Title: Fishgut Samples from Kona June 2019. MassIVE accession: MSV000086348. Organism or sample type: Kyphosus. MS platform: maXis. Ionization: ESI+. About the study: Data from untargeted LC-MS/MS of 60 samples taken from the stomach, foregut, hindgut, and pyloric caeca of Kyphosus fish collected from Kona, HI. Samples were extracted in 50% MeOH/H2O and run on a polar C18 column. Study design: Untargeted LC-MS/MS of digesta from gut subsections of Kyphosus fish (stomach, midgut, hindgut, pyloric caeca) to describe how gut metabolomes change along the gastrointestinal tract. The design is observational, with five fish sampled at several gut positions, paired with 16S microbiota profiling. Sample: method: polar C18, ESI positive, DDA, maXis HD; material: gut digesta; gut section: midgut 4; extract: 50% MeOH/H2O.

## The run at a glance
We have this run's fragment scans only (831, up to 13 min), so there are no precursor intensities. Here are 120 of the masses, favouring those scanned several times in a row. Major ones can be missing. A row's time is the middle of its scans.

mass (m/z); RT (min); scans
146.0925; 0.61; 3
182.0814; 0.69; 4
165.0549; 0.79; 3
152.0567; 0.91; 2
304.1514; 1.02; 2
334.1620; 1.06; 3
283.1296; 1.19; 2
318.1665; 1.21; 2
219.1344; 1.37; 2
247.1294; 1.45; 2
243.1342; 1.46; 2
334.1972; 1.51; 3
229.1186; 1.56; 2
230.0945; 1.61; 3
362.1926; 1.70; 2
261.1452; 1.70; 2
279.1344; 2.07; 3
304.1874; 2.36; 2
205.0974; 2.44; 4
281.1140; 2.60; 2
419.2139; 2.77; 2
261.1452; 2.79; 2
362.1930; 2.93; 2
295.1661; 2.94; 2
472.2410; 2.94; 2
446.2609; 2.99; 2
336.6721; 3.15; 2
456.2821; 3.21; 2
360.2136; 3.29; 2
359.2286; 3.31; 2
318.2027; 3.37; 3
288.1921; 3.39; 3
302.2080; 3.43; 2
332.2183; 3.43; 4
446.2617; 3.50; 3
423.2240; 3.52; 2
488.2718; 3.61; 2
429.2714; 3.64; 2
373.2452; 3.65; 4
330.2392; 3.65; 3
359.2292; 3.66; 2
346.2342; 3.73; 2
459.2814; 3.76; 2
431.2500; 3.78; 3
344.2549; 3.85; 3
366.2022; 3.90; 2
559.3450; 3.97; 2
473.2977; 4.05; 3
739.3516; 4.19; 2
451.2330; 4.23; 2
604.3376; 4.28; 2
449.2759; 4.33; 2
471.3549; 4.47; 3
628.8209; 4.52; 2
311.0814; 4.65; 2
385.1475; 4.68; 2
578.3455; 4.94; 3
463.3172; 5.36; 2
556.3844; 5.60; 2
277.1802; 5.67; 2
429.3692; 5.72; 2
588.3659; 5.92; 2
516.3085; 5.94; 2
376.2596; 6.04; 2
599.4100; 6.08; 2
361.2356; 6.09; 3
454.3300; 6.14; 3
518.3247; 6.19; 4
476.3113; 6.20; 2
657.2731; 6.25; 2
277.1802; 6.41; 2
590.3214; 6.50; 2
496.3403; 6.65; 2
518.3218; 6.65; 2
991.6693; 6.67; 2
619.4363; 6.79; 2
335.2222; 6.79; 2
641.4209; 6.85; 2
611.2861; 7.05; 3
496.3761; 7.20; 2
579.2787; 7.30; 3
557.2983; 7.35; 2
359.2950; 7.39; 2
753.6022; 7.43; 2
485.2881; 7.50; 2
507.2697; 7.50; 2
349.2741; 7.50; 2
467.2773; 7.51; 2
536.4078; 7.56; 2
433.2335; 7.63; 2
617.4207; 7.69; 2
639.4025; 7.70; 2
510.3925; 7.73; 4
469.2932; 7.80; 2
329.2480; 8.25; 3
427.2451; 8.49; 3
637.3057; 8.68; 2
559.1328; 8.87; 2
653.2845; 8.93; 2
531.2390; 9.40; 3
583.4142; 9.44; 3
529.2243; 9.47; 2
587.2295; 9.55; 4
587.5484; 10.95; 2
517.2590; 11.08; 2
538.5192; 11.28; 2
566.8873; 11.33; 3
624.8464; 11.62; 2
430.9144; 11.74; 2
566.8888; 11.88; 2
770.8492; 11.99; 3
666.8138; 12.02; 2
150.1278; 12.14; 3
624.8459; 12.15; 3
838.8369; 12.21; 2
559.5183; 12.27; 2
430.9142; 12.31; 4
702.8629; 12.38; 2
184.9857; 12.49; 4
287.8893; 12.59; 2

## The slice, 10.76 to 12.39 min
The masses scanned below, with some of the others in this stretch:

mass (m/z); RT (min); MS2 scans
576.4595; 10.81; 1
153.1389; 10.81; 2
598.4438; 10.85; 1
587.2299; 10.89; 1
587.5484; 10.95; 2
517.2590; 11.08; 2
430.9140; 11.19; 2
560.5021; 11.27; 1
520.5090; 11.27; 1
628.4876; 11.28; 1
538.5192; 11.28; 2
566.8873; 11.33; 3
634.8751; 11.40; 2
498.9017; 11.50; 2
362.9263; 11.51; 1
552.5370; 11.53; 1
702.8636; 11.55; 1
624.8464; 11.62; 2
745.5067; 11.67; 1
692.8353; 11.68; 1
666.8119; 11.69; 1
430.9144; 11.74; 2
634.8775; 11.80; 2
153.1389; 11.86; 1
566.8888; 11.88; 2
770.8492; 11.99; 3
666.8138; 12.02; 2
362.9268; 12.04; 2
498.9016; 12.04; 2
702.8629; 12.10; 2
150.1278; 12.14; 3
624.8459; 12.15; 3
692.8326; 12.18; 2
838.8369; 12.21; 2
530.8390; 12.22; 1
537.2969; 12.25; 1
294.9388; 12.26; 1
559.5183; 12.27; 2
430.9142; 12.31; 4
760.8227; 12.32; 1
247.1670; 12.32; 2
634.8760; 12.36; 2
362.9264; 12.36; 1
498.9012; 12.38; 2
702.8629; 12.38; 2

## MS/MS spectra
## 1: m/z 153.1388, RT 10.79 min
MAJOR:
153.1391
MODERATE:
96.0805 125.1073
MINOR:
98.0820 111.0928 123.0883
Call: Ion formula C9H17N2+; adduct and structure open. (p = 1.00).
Peaks: m/z 96.0805 C6H10N+ (loss of C3H7N); m/z 125.1073 C7H13N2+ (loss of C2H4); m/z 153.1391 precursor

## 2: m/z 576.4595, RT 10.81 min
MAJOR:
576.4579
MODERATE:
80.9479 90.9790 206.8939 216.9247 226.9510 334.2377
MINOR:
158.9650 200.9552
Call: Best ion formula, uncertain: C33H63NNaO5+. Another ion of the same compound would help confirm this.

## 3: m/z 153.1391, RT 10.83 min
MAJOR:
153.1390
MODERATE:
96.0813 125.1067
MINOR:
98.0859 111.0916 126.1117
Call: Ion formula C9H17N2+; adduct and structure open. (p = 1.00).
Peaks: m/z 96.0813 C6H10N+ (loss of C3H7N); m/z 111.0916 C6H11N2+ (loss of C3H6); m/z 125.1067 C7H13N2+ (loss of C2H4); m/z 153.1390 precursor

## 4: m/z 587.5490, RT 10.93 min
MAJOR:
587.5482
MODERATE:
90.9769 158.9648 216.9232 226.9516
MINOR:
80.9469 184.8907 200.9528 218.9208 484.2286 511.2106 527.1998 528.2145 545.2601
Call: Reads as inorganic or metal-containing ion. (p = 0.80)

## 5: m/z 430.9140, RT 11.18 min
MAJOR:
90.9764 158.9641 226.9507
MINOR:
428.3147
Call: Reads as salt cluster ion. (p = 0.84)

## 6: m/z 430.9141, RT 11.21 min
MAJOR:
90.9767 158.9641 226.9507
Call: Reads as salt cluster ion. (p = 0.84)

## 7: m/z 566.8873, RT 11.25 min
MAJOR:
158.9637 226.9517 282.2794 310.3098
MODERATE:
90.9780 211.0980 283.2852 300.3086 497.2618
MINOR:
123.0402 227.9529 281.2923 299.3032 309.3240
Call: Reads as salt cluster ion. (p = 0.80)

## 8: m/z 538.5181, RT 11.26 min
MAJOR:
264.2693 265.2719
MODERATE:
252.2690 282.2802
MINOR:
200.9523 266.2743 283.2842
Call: Lipid: Cer 18:1;O2/16:0 (C34H67NO3, [M+H]+).
Peaks: m/z 252.2690 C17H34N+; m/z 264.2693 C18H34N+; m/z 282.2802 C18H36NO+

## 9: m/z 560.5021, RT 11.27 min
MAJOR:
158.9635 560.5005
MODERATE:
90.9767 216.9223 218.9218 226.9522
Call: Comes out with scan 8, and together they fit one molecule, C34H67NO3, as [M+H]+ there and [M+Na]+ here. So this ion is probably C34H67NNaO3+.

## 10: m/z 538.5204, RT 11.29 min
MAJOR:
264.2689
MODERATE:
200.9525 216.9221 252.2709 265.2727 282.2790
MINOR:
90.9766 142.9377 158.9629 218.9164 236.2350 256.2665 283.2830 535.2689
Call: [M+H]+ of Cer 18:1;O2/16:0, C34H67NO3 (rule-based lipid annotation).
Peaks: m/z 264.2689 C18H34N+; m/z 282.2790 C18H36NO+

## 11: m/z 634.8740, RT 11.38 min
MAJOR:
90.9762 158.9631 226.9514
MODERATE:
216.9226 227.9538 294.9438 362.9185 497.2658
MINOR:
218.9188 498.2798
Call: Reads as salt cluster ion. (p = 0.80)

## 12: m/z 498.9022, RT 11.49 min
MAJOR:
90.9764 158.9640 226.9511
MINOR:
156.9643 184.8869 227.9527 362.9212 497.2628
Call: Reads as salt cluster ion. (p = 0.96)

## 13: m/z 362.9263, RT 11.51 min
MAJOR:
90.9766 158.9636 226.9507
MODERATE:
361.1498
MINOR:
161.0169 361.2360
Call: Reads as salt cluster ion. (p = 0.80)

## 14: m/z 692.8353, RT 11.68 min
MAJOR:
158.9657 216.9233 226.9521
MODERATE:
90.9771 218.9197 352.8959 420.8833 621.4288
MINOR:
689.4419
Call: Reads as inorganic or metal-containing ion. (p = 0.80)

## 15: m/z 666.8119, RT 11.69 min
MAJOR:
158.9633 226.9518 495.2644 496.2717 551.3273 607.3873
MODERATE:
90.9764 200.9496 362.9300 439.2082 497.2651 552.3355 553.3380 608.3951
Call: Reads as inorganic or metal-containing ion. A better scan would help confirm this. (p = 0.74)

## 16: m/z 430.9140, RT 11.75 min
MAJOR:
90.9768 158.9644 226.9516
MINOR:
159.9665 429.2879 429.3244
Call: Reads as salt cluster ion. (p = 0.84)

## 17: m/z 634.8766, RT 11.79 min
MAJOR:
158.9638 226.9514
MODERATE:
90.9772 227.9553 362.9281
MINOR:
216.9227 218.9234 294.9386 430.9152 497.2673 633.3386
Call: Reads as salt cluster ion. (p = 0.80)

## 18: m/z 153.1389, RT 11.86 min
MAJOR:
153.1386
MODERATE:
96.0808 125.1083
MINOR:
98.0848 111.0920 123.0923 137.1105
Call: Ion formula C9H17N2+; adduct and structure open. (p = 1.00).
Peaks: m/z 96.0808 C6H10N+ (loss of C3H7N); m/z 111.0920 C6H11N2+ (loss of C3H6); m/z 123.0923 C7H11N2+ (loss of C2H6); m/z 125.1083 C7H13N2+ (loss of C2H4); m/z 153.1386 precursor

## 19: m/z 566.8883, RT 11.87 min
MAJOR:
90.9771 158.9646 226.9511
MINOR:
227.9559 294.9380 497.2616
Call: Reads as salt cluster ion. (p = 0.80)

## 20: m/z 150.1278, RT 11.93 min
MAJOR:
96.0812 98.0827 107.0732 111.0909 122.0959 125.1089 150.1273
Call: Ion formula C10H16N+; adduct and structure open. (p = 1.00).
Peaks: m/z 96.0812 C6H10N+ (loss of C4H6); m/z 107.0732 C7H9N+•; m/z 122.0959 C8H12N+ (loss of C2H4); m/z 150.1273 precursor

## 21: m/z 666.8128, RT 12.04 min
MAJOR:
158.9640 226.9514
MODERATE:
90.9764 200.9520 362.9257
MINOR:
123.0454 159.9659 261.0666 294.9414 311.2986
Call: Reads as inorganic or metal-containing ion. (p = 0.80)

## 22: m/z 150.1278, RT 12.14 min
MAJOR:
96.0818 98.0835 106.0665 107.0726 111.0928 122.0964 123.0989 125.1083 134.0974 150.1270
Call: Ion formula C10H16N+; adduct and structure open. A better scan would help confirm this.

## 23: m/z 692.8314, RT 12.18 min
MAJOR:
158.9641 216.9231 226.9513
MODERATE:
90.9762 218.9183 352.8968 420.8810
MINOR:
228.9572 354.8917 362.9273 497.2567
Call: Reads as inorganic or metal-containing ion. (p = 0.80)

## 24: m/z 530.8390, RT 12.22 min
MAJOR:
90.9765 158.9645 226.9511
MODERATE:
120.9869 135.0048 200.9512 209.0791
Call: Reads as salt cluster ion (C5H9O12Cl2Na7K+). (p = 0.85)

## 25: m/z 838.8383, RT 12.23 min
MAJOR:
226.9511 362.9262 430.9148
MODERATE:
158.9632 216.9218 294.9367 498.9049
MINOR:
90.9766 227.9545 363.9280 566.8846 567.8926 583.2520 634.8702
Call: Reads as salt cluster ion. (p = 0.89)

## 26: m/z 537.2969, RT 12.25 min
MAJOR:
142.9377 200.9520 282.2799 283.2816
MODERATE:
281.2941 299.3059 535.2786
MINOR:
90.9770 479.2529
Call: Formula candidates: C31H41N2O6+, score 0.15.

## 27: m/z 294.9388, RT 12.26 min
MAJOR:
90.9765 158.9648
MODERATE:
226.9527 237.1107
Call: Reads as salt cluster ion. (p = 0.80)

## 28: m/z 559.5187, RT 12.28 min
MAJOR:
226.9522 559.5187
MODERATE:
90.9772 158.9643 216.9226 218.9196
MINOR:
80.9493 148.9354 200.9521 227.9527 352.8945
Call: Reads as inorganic or metal-containing ion. (p = 0.80)

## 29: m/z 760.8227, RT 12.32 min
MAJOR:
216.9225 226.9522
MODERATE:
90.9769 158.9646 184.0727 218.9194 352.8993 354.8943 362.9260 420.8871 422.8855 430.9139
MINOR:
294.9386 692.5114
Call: Reads as salt cluster ion (C10H10O20ClNa12+). (p = 0.61)

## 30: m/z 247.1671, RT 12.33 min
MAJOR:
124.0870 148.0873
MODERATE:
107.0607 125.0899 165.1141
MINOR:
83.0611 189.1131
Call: Best ion formula, uncertain: C12H19N6+. (p = 0.74).
Peaks: m/z 107.0607 C6H7N2+ (loss of C6H12N4); m/z 124.0870 C6H10N3+ (loss of C6H9N3); m/z 148.0873 C8H10N3+ (loss of C4H9N3); m/z 165.1141 C8H13N4+ (loss of C4H6N2)

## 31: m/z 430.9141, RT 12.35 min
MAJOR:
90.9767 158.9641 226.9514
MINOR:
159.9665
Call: Reads as salt cluster ion. (p = 0.84)

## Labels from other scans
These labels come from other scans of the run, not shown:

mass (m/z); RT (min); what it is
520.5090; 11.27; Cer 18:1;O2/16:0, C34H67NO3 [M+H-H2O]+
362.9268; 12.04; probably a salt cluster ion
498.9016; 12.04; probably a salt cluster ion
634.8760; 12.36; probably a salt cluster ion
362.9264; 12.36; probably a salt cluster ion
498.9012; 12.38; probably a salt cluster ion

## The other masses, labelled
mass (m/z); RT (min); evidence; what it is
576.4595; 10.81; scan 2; tentatively C33H63NNaO5+
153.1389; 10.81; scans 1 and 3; C9H17N2+
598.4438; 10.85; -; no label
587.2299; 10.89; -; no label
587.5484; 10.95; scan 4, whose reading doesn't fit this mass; no label
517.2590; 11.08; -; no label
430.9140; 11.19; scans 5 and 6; probably a salt cluster ion
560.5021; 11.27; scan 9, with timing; probably [M+Na]+ of the molecule that gives 538.5192 (Cer 18:1;O2/16:0)
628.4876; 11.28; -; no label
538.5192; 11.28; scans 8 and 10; Cer 18:1;O2/16:0, C34H67NO3 [M+H]+
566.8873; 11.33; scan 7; probably a salt cluster ion
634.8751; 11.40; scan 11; probably a salt cluster ion
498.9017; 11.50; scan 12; probably a salt cluster ion
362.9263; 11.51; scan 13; probably a salt cluster ion
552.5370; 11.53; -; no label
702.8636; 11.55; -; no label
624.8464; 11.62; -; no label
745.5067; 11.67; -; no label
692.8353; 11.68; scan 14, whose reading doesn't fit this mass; no label
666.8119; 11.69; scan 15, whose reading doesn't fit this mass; no label
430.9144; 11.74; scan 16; probably a salt cluster ion
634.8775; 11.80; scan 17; probably a salt cluster ion
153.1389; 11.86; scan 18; C9H17N2+
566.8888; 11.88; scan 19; probably a salt cluster ion
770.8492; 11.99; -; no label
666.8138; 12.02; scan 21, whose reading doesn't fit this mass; no label
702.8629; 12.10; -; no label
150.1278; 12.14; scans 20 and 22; C10H16N+
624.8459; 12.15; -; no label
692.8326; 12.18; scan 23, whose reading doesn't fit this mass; no label
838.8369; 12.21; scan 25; probably a salt cluster ion
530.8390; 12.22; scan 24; probably a salt cluster ion
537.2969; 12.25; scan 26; no label
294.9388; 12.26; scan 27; probably a salt cluster ion
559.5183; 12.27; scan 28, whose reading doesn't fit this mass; no label
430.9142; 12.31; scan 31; probably a salt cluster ion
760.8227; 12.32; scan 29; probably a salt cluster ion
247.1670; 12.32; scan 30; tentatively C12H19N6+
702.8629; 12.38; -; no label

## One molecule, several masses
- At 11.28 min, 2 masses probably come from one molecule, Cer 18:1;O2/16:0 (C34H67NO3): 538.5192 [M+H]+ and 560.5021 [M+Na]+.